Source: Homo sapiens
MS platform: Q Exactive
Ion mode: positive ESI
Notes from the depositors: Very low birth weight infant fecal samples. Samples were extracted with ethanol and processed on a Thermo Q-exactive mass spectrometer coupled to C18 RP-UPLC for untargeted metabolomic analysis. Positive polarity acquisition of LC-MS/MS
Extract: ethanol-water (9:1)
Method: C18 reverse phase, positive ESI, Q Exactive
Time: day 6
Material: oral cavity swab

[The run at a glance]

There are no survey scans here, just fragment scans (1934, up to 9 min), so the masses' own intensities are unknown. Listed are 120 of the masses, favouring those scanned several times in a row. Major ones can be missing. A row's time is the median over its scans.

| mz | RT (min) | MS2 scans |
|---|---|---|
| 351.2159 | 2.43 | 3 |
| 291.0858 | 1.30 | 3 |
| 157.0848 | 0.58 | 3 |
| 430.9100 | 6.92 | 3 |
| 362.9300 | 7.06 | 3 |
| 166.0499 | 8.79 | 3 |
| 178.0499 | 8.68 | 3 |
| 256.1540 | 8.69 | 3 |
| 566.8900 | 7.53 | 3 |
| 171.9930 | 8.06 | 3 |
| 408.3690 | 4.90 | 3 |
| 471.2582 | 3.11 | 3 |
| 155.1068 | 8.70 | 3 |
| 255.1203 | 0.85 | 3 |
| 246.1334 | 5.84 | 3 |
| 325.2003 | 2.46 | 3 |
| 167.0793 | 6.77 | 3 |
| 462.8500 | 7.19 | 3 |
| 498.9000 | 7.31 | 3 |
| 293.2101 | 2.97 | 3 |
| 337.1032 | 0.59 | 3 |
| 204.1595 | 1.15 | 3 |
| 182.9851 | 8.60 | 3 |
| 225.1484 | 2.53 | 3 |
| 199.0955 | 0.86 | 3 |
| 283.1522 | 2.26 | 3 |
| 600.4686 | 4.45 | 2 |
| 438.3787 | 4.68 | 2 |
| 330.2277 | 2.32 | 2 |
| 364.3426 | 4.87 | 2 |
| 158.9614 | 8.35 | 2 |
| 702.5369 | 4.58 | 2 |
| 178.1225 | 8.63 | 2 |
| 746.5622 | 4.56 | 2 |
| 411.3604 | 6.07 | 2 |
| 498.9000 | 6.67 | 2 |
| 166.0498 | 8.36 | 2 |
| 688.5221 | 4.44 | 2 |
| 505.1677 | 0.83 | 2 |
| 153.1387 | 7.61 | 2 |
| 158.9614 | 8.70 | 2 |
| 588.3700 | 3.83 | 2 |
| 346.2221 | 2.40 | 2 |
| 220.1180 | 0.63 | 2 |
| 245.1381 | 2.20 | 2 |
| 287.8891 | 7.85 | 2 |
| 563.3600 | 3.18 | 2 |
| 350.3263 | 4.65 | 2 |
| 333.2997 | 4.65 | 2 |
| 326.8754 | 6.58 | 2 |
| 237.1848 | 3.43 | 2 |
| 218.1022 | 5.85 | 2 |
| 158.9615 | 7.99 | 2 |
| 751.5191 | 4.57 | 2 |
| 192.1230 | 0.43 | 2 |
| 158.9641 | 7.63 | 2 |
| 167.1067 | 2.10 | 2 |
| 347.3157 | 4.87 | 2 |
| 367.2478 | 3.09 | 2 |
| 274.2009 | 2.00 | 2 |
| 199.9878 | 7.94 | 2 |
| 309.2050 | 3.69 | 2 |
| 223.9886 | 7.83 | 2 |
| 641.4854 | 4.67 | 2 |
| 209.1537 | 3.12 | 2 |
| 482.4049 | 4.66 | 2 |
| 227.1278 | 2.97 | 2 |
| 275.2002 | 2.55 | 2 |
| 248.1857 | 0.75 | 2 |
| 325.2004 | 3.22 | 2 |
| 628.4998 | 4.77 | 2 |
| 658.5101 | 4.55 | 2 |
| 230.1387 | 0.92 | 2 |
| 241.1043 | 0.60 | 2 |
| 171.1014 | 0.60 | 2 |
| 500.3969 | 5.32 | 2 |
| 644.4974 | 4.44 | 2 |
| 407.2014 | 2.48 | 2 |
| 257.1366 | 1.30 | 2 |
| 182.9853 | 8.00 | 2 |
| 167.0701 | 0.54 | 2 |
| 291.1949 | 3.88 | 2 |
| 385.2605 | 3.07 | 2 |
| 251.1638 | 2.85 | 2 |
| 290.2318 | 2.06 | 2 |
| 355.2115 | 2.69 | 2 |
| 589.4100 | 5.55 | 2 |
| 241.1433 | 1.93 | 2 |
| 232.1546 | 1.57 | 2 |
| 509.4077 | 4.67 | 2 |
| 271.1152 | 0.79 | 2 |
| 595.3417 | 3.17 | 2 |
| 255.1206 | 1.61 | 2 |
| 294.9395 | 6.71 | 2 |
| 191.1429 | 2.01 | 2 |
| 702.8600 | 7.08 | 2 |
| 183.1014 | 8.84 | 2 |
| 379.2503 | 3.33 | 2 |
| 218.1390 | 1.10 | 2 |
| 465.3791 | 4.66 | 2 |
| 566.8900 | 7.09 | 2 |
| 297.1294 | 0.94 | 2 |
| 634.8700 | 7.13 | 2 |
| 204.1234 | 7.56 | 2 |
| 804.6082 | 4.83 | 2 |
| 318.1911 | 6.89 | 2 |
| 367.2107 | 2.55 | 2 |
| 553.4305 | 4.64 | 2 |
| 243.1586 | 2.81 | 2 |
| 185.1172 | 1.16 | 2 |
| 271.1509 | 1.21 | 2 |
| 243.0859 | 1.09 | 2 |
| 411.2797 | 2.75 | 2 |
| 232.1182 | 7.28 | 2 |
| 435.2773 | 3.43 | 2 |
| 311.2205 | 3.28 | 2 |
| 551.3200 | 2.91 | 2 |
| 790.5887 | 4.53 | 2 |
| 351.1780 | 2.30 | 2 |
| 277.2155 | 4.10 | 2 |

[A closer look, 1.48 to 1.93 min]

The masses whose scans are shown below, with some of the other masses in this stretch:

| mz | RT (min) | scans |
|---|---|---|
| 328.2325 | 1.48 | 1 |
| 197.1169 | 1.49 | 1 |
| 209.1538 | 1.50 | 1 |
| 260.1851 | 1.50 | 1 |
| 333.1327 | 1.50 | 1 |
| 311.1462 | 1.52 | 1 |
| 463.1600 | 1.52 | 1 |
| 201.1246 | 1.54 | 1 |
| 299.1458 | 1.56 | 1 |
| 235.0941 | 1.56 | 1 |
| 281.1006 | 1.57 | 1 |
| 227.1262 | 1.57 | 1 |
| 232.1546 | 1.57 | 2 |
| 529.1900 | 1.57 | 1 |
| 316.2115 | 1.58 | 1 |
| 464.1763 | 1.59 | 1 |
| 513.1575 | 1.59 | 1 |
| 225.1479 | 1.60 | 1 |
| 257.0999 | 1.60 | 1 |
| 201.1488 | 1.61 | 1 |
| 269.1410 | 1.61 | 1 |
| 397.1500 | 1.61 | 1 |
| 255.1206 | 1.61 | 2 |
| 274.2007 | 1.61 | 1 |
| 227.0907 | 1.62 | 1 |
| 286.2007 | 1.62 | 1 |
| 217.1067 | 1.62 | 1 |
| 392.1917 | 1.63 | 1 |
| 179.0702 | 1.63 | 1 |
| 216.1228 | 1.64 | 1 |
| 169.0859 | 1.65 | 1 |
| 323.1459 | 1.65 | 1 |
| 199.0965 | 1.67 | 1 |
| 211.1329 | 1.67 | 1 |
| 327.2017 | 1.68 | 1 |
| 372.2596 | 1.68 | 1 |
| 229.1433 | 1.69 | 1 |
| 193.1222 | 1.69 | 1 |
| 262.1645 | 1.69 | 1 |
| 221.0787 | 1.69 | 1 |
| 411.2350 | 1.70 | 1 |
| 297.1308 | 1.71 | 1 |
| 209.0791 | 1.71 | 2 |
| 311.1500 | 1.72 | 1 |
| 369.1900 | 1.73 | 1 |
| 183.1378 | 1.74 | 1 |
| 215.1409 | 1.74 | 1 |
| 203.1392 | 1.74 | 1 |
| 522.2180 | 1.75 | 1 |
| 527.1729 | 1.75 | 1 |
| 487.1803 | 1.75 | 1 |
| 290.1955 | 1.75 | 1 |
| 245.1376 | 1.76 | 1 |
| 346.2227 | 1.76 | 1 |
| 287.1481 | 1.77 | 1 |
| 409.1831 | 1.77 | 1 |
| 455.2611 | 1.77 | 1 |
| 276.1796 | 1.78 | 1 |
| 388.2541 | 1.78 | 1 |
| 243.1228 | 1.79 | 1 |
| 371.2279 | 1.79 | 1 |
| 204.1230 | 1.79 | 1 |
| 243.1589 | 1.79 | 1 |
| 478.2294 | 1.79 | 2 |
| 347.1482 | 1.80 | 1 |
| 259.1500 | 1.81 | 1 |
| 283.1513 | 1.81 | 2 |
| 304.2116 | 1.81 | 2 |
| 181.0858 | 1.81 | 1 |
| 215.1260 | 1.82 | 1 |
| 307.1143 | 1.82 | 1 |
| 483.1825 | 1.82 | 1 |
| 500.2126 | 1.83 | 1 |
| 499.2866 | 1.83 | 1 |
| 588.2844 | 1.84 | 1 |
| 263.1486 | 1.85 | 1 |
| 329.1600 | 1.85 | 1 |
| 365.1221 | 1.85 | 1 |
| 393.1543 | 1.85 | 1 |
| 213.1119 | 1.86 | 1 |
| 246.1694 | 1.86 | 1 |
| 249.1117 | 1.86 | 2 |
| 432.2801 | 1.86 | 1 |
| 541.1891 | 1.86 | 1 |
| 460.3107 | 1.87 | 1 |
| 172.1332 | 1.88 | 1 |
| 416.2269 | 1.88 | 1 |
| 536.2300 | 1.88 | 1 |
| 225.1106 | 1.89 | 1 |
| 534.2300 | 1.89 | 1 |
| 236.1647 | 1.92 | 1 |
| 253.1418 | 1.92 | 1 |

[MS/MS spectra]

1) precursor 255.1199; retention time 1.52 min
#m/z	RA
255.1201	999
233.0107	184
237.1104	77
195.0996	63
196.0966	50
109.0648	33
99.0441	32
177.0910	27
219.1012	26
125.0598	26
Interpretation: Ion C11H20NaO5+, likely [M+Na]+ of C11H20O5; structure open.
Peaks: 99.0441 = C5H7O2+; 109.0648 = C7H9O+; 125.0598 = C7H9O2+; 177.0910 = C11H13O2+; 195.0996 = C9H16NaO3+; 237.1104 = C11H18NaO4+; 255.1201 = C11H20NaO5+ precursor

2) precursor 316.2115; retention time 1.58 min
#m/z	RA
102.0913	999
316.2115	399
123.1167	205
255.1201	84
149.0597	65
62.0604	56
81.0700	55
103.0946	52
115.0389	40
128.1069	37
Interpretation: Ion C16H30NO5+, likely [M+H]+ of C16H29NO5; structure open. Class: Fatty Acyls.
Peaks: 62.0604 = C2H8NO+; 81.0700 = C6H9+; 102.0913 = C5H12NO+; 123.1167 = C9H15+; 149.0597 = C9H9O2+; 316.2115 = C16H30NO5+ precursor
Ranked candidates for C16H29NO5 [M+H]+: COC(=O)CCC(=O)OCCN1C(C)(C)CC(O)CC1(C)C, p=0.11; CC1(C)CC(OC(=O)CCCC(=O)O)CC(C)(C)N1CCO (in silico), p=0.03; COC(=O)CCC(=O)OC1CC(C)(C)N(CCO)C(C)(C)C1 (in silico), p=0.03; something else, p=0.83

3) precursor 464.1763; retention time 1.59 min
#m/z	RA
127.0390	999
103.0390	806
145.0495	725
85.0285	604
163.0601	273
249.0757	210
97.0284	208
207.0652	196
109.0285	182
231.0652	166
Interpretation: Tentatively COc1cc(OC2OC(COC(=O)CC(C)(O)CC(=O)O)C(O)C(O)C2O)ccc1O or a related isomer (C19H26O12, [M+NH4]+).
Peaks: 85.0285 = C4H5O2+; 97.0284 = C5H5O2+; 103.0390 = C4H7O3+; 109.0285 = C6H5O2+; 127.0390 = C6H7O3+; 145.0495 = C6H9O4+; 163.0601 = C6H11O5+; 207.0652 = C11H11O4+; 231.0652 = C13H11O4+; 249.0757 = C13H13O5+
Ranked candidates for C19H26O12 [M+NH4]+: COc1cc(OC2OC(COC(=O)CC(C)(O)CC(=O)O)C(O)C(O)C2O)ccc1O, p=0.28; something else, p=0.72

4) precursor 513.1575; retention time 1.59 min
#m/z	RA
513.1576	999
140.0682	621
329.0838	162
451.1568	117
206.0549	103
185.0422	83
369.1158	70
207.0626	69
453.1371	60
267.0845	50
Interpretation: Ion C21H30NaO13+, likely [M+Na]+ of C21H30O13; structure open.

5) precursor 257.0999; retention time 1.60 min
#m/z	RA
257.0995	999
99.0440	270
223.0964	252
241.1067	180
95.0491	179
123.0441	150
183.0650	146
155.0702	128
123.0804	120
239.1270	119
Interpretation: Formula: undetermined. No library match.

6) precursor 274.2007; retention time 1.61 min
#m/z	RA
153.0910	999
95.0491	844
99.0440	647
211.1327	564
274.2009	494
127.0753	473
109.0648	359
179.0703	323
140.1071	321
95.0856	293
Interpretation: Tentative composition C14H28NO4+. This scan alone may not settle the call.
Peaks: 95.0491 = C6H7O+; 95.0856 = C7H11+; 99.0440 = C5H7O2+; 109.0648 = C7H9O+; 127.0753 = C7H11O2+; 211.1327 = C12H19O3+; 274.2009 = C14H28NO4+ precursor

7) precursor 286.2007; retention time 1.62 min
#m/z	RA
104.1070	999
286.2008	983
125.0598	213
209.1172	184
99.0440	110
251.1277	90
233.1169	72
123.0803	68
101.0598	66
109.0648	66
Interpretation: Ion C15H28NO4+, likely [M]+ of C15H28NO4; structure open.
Peaks: 99.0440 = C5H7O2+; 101.0598 = C5H9O2+; 104.1070 = C5H14NO+; 109.0648 = C7H9O+; 125.0598 = C7H9O2+; 209.1172 = C12H17O3+; 286.2008 = C15H28NO4+ precursor

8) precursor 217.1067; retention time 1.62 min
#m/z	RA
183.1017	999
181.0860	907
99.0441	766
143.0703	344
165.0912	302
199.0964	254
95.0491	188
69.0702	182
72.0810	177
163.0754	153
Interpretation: Ion formula C10H17O5+; adduct and structure open.
Peaks: 69.0702 = C5H9+; 95.0491 = C6H7O+; 99.0441 = C5H7O2+; 143.0703 = C7H11O3+; 163.0754 = C10H11O2+; 181.0860 = C10H13O3+; 199.0964 = C10H15O4+

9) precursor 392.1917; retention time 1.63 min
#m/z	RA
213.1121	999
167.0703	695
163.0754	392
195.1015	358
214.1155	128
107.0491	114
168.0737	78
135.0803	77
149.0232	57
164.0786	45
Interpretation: Tentatively Dihydrosyringin, COc1cc(CCCO)cc(OC)c1OC1OC(CO)C(O)C(O)C1O or a related isomer (C17H26O9, [M+NH4]+). Class: Organooxygen compounds.
Peaks: 107.0491 = C7H7O+; 149.0232 = C8H5O3+; 163.0754 = C10H11O2+; 167.0703 = C9H11O3+; 195.1015 = C11H15O3+; 213.1121 = C11H17O4+

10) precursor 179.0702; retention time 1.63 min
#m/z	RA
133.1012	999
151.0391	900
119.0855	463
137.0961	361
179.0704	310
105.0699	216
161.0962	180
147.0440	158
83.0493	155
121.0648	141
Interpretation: Ion formula C10H11O3+; adduct and structure open.
Peaks: 83.0493 = C5H7O+; 105.0699 = C8H9+; 121.0648 = C8H9O+; 147.0440 = C9H7O2+; 151.0391 = C8H7O3+; 179.0704 = C10H11O3+ precursor
Ranked candidates for C10H12O4 [M+H-H2O]+: beta-Hydroxypropiovanillone, COc1cc(C(=O)CCO)ccc1O, p=0.34; something else, p=0.66

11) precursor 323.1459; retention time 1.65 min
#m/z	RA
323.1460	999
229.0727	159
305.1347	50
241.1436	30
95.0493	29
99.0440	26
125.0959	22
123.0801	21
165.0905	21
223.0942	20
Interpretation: Ion C15H24NaO6+, likely [M+Na]+ of C15H24O6; structure open. This scan alone may not settle the call.
Peaks: 95.0493 = C6H7O+; 99.0440 = C5H7O2+; 165.0905 = C10H13O2+; 223.0942 = C10H16NaO4+; 241.1436 = C13H21O4+; 305.1347 = C15H22NaO5+; 323.1460 = C15H24NaO6+ precursor

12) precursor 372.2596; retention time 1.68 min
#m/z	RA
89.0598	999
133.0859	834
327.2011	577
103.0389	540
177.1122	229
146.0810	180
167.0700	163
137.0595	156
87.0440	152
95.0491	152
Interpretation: Ion C16H38NO8+, likely [M+NH4]+ of C16H34O8; structure open. This scan alone may not settle the call.
Peaks: 87.0440 = C4H7O2+; 89.0598 = C4H9O2+; 95.0491 = C6H7O+; 103.0389 = C4H7O3+; 137.0595 = C8H9O2+; 167.0700 = C9H11O3+; 177.1122 = C8H17O4+; 327.2011 = C14H31O8+

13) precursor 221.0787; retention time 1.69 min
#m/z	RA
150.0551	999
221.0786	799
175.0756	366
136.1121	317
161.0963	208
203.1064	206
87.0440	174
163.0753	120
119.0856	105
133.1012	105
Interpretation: Tentative composition C10H14NaO4+. This scan alone may not settle the call.

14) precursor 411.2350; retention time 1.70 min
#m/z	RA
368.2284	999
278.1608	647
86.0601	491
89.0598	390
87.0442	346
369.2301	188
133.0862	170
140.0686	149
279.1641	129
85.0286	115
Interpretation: Neutral losses: HNCO to 368.2284. By mass alone: 89.0598 C4H9O2+, 87.0442 C4H7O2+, 86.0601 C4H8NO+, 85.0286 C4H5O2+. Commonly read as 89.0598 (polyethylene glycol unit), though other structures fit. Formula: undetermined. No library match.

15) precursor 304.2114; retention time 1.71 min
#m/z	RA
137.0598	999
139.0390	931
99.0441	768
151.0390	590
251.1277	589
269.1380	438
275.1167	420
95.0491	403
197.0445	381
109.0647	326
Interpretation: Tentative composition C15H30NO5+. This ion alone may not settle the call.
Peaks: 95.0491 = C6H7O+; 99.0441 = C5H7O2+; 109.0647 = C7H9O+; 137.0598 = C8H9O2+; 139.0390 = C7H7O3+; 151.0390 = C8H7O3+

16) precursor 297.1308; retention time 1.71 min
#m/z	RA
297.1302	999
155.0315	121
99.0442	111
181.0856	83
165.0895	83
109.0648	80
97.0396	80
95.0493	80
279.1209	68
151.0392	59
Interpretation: Neutral losses: H2O to 279.1209, C5H8O4 to 165.0895. Tentative formulas, best first: C11H17N6O4+ 0.78. If right, neutral C11H16N6O4, [M+H]+. Assuming C11H17N6O4+: fragments: 279.1209 C11H15N6O3+, 109.0648 C7H9O+, 99.0442 C5H7O2+, 97.0396 C4H5N2O+, 95.0493 C6H7O+. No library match.

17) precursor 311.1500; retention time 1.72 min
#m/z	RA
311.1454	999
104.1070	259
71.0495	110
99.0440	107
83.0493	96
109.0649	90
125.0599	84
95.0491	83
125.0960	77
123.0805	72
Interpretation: By mass alone: 125.0599 C7H9O2+, 109.0649 C7H9O+, 104.1070 C5H14NO+, 83.0493 C5H7O+, 71.0495 C4H7O+. Commonly read as 104.1070 (choline), though other structures fit. Tentative formulas, best first: C17H19N4O2+ 0.27. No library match.

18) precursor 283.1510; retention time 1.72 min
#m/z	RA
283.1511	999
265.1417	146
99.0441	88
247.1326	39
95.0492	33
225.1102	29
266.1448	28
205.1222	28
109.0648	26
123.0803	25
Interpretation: Neutral losses: H2O to 265.1417. Tentative formulas, best first: C13H24NaO5+ 0.49. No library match.

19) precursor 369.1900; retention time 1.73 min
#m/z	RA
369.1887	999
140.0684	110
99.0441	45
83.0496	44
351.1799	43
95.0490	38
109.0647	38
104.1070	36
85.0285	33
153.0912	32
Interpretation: Neutral losses: H2O to 351.1799. By mass alone: 104.1070 C5H14NO+, 85.0285 C4H5O2+, 83.0496 C5H7O+. Commonly read as 104.1070 (choline), though other structures fit. Tentative formulas, best first: C13H30N4O6P+ 0.18. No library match.

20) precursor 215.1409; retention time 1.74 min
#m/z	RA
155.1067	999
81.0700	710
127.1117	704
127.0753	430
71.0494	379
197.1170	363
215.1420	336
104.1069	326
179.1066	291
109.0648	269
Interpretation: By mass alone: 104.1069 C5H14NO+, 81.0700 C6H9+, 71.0494 C4H7O+. Commonly read as 104.1069 (choline), though other structures fit. Formula: undetermined. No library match.

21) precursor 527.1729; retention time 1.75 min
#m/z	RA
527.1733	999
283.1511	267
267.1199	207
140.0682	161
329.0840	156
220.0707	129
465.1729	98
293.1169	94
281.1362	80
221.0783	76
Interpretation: Tentative composition C22H32NaO13+.
Peaks: 220.0707 = C10H13NaO4+•; 221.0783 = C10H14NaO4+; 267.1199 = C12H20NaO5+; 281.1362 = C13H22NaO5+; 283.1511 = C13H24NaO5+; 293.1169 = C19H17O3+; 329.0840 = C12H18NaO9+; 465.1729 = C21H30NaO10+; 527.1733 = C22H32NaO13+ precursor

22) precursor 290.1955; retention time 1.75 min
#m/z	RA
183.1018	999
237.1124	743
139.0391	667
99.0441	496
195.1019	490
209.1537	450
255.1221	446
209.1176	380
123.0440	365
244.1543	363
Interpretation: Tentative composition C14H28NO5+. This scan alone may not settle the call.
Peaks: 99.0441 = C5H7O2+; 123.0440 = C7H7O2+; 139.0391 = C7H7O3+; 195.1019 = C11H15O3+; 209.1176 = C12H17O3+; 209.1537 = C13H21O2+; 244.1543 = C12H22NO4+

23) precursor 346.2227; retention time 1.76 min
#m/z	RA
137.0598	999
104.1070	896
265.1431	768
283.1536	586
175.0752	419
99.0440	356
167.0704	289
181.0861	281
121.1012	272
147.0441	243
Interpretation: Tentative composition C17H32NO6+.
Peaks: 99.0440 = C5H7O2+; 137.0598 = C8H9O2+; 147.0441 = C9H7O2+; 167.0704 = C9H11O3+; 175.0752 = C11H11O2+; 181.0861 = C10H13O3+; 265.1431 = C15H21O4+; 283.1536 = C15H23O5+

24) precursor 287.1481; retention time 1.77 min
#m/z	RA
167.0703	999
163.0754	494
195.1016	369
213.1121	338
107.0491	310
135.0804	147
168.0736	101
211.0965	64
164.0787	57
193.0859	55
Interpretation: Ion C14H23O6+, likely [M+H]+ of C14H22O6; structure open.
Peaks: 107.0491 = C7H7O+; 167.0703 = C9H11O3+; 193.0859 = C11H13O3+; 195.1016 = C11H15O3+; 211.0965 = C11H15O4+; 213.1121 = C11H17O4+
Ranked candidates for C14H22O6 [M+H]+: COc1cc(CCCO)cc(OC)c1OC(CO)CO, p=0.14; something else, p=0.86

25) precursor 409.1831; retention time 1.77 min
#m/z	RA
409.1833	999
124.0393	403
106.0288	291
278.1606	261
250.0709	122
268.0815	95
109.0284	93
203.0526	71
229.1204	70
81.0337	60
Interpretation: Tentative composition C16H34KO9+. This ion alone may not settle the call. Some main peaks are unassigned, so the spectrum may be mixed.

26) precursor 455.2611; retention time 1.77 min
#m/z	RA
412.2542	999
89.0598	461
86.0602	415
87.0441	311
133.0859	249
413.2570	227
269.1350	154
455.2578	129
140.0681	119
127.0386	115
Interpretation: Neutral losses: HNCO to 412.2542. By mass alone: 89.0598 C4H9O2+, 87.0441 C4H7O2+, 86.0602 C4H8NO+. Commonly read as 89.0598 (polyethylene glycol unit), though other structures fit. Formula: undetermined. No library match.

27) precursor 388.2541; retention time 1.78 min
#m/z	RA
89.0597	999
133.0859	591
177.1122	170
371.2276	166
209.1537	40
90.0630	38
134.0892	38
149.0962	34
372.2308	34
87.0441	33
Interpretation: [M+NH4]+ of C16H34O9, probably Octaethylene glycol, OCCOCCOCCOCCOCCOCCOCCOCCO. Class: Organooxygen compounds.
Peaks: 89.0597 = C4H9O2+ from *CCOCCO; 177.1122 = C8H17O4+ from *CCOCCOCCOCCO; 371.2276 = C16H35O9+
Ranked candidates for C16H34O9 [M+NH4]+: Octaethylene glycol, OCCOCCOCCOCCOCCOCCOCCOCCO, p=0.89; something else, p=0.11

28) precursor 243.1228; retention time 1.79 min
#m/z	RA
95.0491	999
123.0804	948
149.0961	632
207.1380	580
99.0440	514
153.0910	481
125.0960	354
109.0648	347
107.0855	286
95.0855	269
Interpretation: Ion C12H19O5+, likely [M+H]+ of C12H18O5; structure open.
Peaks: 95.0491 = C6H7O+; 95.0855 = C7H11+; 99.0440 = C5H7O2+; 107.0855 = C8H11+; 109.0648 = C7H9O+; 149.0961 = C10H13O+; 153.0910 = C9H13O2+

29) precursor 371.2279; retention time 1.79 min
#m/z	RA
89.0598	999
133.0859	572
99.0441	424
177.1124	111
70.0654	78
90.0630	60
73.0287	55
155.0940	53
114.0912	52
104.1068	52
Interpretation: Comes out with scan 27, and together they fit one molecule, C16H34O9, as [M+NH4]+ there and [M+H]+ here. [M+H]+ of C16H34O9, probably Octaethylene glycol, OCCOCCOCCOCCOCCOCCOCCOCCO. Class: Organooxygen compounds.
Peaks: 73.0287 = C3H5O2+; 89.0598 = C4H9O2+ from *CCOCCO; 99.0441 = C5H7O2+; 177.1124 = C8H17O4+ from *CCOCCOCCOCCO
Ranked candidates for C16H34O9 [M+H]+: Octaethylene glycol, OCCOCCOCCOCCOCCOCCOCCOCCO, p=0.72; something else, p=0.28

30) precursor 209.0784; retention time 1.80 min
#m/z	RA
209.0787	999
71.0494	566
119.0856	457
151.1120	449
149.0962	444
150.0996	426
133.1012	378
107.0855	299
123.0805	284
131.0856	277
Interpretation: By mass alone: 107.0855 C8H11+, 71.0494 C4H7O+. Formula: undetermined. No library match.

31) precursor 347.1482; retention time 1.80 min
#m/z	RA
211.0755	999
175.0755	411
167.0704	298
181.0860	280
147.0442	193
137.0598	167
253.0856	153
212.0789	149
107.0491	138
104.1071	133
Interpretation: Ion C19H23O6+, likely [M+H]+ of C19H22O6; structure open.
Peaks: 107.0491 = C7H7O+; 137.0598 = C8H9O2+; 147.0442 = C9H7O2+; 167.0704 = C9H11O3+; 175.0755 = C11H11O2+; 181.0860 = C10H13O3+; 211.0755 = C14H11O2+; 253.0856 = C16H13O3+

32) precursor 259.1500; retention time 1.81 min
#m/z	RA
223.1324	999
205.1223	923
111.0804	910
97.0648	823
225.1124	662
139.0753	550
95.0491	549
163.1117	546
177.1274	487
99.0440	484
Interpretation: Formula: undetermined. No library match.

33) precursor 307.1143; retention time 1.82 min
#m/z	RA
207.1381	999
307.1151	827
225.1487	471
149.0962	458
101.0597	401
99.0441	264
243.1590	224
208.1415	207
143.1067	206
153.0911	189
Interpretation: Ion C14H20NaO6+, likely [M+Na]+ of C14H20O6; structure open. This ion alone may not settle the call.
Peaks: 99.0441 = C5H7O2+; 101.0597 = C5H9O2+; 143.1067 = C8H15O2+; 149.0962 = C10H13O+; 153.0911 = C9H13O2+; 307.1151 = C14H20NaO6+ precursor

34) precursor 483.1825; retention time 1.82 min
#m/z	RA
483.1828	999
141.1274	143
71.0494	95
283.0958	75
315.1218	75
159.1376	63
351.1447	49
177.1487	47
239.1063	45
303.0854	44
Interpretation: Tentatively CC(CCc1ccc(O)cc1)OC1OC(COC2OC(CO)C(O)C2O)C(O)C(O)C1O or a related isomer (C21H32O11, [M+Na]+). Class: Fatty Acyls. This ion alone may not settle the call.
Peaks: 71.0494 = C4H7O+; 141.1274 = C9H17O+; 159.1376 = C9H19O2+; 177.1487 = C9H21O3+; 239.1063 = C16H15O2+; 303.0854 = C14H16NaO6+; 351.1447 = C18H23O7+; 483.1828 = C21H32NaO11+ precursor

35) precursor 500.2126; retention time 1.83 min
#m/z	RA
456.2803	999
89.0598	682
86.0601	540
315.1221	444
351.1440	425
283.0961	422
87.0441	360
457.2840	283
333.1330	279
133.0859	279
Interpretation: Ion formula C23H34NO11+; adduct and structure open.
Peaks: 87.0441 = C4H7O2+; 89.0598 = C4H9O2+; 333.1330 = C18H21O6+; 351.1440 = C18H23O7+

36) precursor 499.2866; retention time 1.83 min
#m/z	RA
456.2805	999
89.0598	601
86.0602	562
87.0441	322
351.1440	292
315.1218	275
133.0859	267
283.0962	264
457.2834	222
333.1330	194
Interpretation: Neutral losses: HNCO to 456.2805. By mass alone: 89.0598 C4H9O2+, 87.0441 C4H7O2+, 86.0602 C4H8NO+. Commonly read as 89.0598 (polyethylene glycol unit), though other structures fit. Formula: undetermined. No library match.

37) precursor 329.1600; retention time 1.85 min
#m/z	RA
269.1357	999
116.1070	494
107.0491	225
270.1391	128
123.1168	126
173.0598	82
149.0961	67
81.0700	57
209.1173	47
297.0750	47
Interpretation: Tentative composition C16H25O7+. This scan alone may not settle the call. Some main peaks are unassigned, so the spectrum may be mixed.

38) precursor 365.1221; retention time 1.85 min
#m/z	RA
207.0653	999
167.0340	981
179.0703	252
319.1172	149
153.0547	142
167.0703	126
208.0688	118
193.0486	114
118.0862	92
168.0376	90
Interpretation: Tentative composition C18H21O8+.
Peaks: 153.0547 = C8H9O3+; 167.0340 = C8H7O4+; 167.0703 = C9H11O3+; 179.0703 = C10H11O3+; 193.0486 = C10H9O4+; 207.0653 = C11H11O4+; 319.1172 = C17H19O6+

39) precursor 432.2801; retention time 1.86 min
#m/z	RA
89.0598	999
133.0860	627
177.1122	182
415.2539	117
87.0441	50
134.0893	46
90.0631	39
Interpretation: [M+NH4]+ of C18H38O10, probably Nonaethylene glycol, OCCOCCOCCOCCOCCOCCOCCOCCOCCO. Class: Organooxygen compounds.
Peaks: 87.0441 = C4H7O2+; 89.0598 = C4H9O2+ from *CCOCCO; 177.1122 = C8H17O4+ from *CCOCCOCCOCCO; 415.2539 = C18H39O10+
Ranked candidates for C18H38O10 [M+NH4]+: Nonaethylene glycol, OCCOCCOCCOCCOCCOCCOCCOCCOCCO, p=0.88; something else, p=0.12

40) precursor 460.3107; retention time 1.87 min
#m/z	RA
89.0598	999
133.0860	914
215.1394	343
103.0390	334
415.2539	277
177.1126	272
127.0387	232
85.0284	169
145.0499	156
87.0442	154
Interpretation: Ion C20H46NO10+, likely [M+NH4]+ of C20H42O10; structure open. This scan alone may not settle the call.
Peaks: 85.0284 = C4H5O2+; 87.0442 = C4H7O2+; 89.0598 = C4H9O2+; 103.0390 = C4H7O3+; 127.0387 = C6H7O3+; 145.0499 = C6H9O4+; 177.1126 = C8H17O4+; 415.2539 = C18H39O10+

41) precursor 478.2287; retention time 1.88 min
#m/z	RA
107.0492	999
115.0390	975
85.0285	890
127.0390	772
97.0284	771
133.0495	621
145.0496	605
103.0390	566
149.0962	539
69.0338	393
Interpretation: Tentatively CC(CCc1ccc(O)cc1)OC1OC(COC2OC(CO)C(O)C2O)C(O)C(O)C1O or a related isomer (C21H32O11, [M+NH4]+). Class: Fatty Acyls.
Peaks: 69.0338 = C4H5O+; 85.0285 = C4H5O2+; 97.0284 = C5H5O2+; 103.0390 = C4H7O3+; 107.0492 = C7H7O+; 115.0390 = C5H7O3+; 127.0390 = C6H7O3+; 133.0495 = C5H9O4+; 145.0496 = C6H9O4+; 149.0962 = C10H13O+
Ranked candidates for C21H32O11 [M+NH4]+: CC(CCc1ccc(O)cc1)OC1OC(COC2OC(CO)C(O)C2O)C(O)C(O)C1O, p=0.09; CC(CCc1ccc(O)cc1)OC1OC(COC2OCC(O)C(O)C2O)C(O)C(O)C1O, p=0.06; something else, p=0.85

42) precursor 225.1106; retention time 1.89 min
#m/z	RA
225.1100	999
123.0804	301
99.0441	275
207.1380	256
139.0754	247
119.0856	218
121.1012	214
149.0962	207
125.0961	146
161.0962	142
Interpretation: By mass alone: 149.0962 C10H13O+, 119.0856 C9H11+. Formula: undetermined. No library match.

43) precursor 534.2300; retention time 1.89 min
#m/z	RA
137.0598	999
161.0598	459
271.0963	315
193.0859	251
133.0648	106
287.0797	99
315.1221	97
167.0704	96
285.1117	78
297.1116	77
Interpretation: Ion C27H36NO10+, likely [M+NH4]+ of C27H32O10; structure open.
Peaks: 133.0648 = C9H9O+; 137.0598 = C8H9O2+; 161.0598 = C10H9O2+; 167.0704 = C9H11O3+; 193.0859 = C11H13O3+; 271.0963 = C16H15O4+; 285.1117 = C17H17O4+; 297.1116 = C18H17O4+; 315.1221 = C18H19O5+
Ranked candidates for C27H32O10 [M+NH4]+: COc1cc(C(O)C(CO)Oc2ccc(C(O)C(CO)c3ccc(O)c(OC)c3)cc2OC)ccc1O, p=0.18; something else, p=0.82

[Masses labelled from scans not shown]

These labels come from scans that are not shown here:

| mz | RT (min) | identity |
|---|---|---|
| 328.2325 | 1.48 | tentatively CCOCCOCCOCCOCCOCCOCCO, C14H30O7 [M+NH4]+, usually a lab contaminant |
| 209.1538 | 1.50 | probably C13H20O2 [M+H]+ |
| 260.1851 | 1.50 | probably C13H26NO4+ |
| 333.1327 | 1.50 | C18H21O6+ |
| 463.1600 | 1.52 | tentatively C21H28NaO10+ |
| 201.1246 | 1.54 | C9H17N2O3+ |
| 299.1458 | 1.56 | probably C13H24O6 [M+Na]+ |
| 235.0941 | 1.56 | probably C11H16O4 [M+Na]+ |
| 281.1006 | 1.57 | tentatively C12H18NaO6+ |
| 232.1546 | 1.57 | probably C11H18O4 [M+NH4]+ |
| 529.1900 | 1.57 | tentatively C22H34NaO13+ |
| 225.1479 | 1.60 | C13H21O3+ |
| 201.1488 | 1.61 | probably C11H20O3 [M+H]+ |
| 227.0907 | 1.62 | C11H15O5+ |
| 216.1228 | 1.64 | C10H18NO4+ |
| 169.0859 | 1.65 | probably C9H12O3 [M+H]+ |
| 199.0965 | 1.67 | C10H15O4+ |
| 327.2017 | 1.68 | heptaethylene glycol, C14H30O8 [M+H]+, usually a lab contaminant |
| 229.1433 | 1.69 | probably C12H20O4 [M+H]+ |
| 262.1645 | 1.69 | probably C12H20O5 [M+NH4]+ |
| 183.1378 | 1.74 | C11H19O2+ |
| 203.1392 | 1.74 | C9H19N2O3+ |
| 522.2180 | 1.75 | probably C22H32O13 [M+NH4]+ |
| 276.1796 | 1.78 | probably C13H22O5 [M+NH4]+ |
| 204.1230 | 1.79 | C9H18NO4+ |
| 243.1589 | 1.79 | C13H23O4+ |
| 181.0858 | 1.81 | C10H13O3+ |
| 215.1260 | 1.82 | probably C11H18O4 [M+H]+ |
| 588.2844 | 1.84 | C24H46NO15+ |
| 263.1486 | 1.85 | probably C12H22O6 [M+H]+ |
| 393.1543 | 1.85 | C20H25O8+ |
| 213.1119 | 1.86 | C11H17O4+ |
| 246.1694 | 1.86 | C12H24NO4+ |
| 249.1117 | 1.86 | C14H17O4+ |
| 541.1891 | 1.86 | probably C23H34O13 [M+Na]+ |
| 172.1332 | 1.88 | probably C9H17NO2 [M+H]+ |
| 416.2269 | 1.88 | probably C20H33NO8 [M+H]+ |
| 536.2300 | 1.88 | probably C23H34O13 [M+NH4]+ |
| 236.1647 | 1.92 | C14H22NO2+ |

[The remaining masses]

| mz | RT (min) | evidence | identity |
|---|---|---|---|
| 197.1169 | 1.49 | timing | probably [M+H-H2O]+ of the molecule that gives 232.1546 (C11H18O4) |
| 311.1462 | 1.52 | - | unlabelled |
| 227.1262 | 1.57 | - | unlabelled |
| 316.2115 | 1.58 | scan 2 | probably C16H29NO5 [M+H]+ |
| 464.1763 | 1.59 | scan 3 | tentatively COc1cc(OC2OC(COC(=O)CC(C)(O)CC(=O)O)C(O)C(O)C2O)ccc1O or an isomer, C19H26O12 [M+NH4]+ |
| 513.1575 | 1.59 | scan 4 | probably C21H30O13 [M+Na]+ |
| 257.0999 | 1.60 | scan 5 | unlabelled |
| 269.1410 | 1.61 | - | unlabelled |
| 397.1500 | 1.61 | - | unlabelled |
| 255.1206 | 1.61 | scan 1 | probably C11H20O5 [M+Na]+ |
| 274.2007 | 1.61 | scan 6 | tentatively C14H28NO4+ |
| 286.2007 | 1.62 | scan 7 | probably C15H28NO4 [M]+ |
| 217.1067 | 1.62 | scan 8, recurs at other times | C10H17O5+ (perhaps background, or a peak's tail) |
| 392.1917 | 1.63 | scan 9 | tentatively Dihydrosyringin or an isomer, C17H26O9 [M+NH4]+ |
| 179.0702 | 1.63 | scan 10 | C10H11O3+ |
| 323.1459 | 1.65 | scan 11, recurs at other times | probably C15H24O6 [M+Na]+ (perhaps background, or a peak's tail) |
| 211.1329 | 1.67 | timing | probably [M+H-H2O]+ of the molecule that gives 229.1433 (C12H20O4) |
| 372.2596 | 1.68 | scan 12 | probably C16H34O8 [M+NH4]+ |
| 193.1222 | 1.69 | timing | probably [M+H-2H2O]+ of the molecule that gives 229.1433 (C12H20O4) |
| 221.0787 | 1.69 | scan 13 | tentatively C10H14NaO4+ |
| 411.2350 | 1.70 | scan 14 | unlabelled |
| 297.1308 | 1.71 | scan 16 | unlabelled |
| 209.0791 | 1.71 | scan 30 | unlabelled |
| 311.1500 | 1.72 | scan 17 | unlabelled |
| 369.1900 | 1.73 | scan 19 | unlabelled |
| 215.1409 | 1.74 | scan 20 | unlabelled |
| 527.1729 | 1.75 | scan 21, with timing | probably [M+Na]+ of the molecule that gives 522.2180 (C22H32O13) |
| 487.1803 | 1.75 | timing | probably [M+H-H2O]+ of the molecule that gives 522.2180 (C22H32O13) |
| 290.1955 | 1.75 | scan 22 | tentatively C14H28NO5+ |
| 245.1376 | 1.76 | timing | probably [M+H]+ of the molecule that gives 262.1645 (C12H20O5) |
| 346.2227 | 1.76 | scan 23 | tentatively C17H32NO6+ |
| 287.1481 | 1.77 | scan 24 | probably C14H22O6 [M+H]+ |
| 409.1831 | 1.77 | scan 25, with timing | probably [M+K]+ of the molecule that gives 371.2279 (likely Octaethylene glycol), usually a lab contaminant |
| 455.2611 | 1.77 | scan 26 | unlabelled |
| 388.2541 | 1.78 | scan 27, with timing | probably [M+NH4]+ of the molecule that gives 371.2279 (likely Octaethylene glycol), usually a lab contaminant |
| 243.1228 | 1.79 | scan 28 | probably C12H18O5 [M+H]+ |
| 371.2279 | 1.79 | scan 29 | likely Octaethylene glycol, C16H34O9 [M+H]+, usually a lab contaminant |
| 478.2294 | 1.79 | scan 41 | tentatively CC(CCc1ccc(O)cc1)OC1OC(COC2OC(CO)C(O)C2O)C(O)C(O)C1O or an isomer, C21H32O11 [M+NH4]+ |
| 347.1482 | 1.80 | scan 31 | probably C19H22O6 [M+H]+ |
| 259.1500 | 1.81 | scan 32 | unlabelled |
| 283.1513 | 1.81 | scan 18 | unlabelled |
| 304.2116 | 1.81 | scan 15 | tentatively C15H30NO5+ |
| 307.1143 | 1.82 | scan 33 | probably C14H20O6 [M+Na]+ |
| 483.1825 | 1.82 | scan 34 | tentatively CC(CCc1ccc(O)cc1)OC1OC(COC2OC(CO)C(O)C2O)C(O)C(O)C1O or an isomer, C21H32O11 [M+Na]+ |
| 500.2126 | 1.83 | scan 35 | C23H34NO11+ |
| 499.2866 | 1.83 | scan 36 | unlabelled |
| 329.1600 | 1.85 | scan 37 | tentatively C16H25O7+ (the spectrum may be mixed) |
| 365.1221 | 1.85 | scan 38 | tentatively C18H21O8+ |
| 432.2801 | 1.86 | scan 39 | likely Nonaethylene glycol, C18H38O10 [M+NH4]+, usually a lab contaminant |
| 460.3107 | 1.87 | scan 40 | probably C20H42O10 [M+NH4]+ |
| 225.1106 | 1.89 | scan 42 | unlabelled |
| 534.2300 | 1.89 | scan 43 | probably C27H32O10 [M+NH4]+ |
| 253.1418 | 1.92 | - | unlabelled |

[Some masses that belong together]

- At 1.57 min, 2 masses probably come from one molecule, C11H18O4: 232.1546 [M+NH4]+ and 197.1169 [M+H-H2O]+.
- At 1.69 min, 3 masses probably come from one molecule, C12H20O4: 229.1433 [M+H]+, 211.1329 [M+H-H2O]+ and 193.1222 [M+H-2H2O]+.
- At 1.69 min, 2 masses probably come from one molecule, C12H20O5: 262.1645 [M+NH4]+ and 245.1376 [M+H]+.
- At 1.75 min, 3 masses probably come from one molecule, C22H32O13: 522.2180 [M+NH4]+, 527.1729 [M+Na]+ and 487.1803 [M+H-H2O]+.
- At 1.79 min, 3 masses probably come from one molecule, likely Octaethylene glycol (C16H34O9), usually a lab contaminant: 371.2279 [M+H]+, 388.2541 [M+NH4]+ and 409.1831 [M+K]+.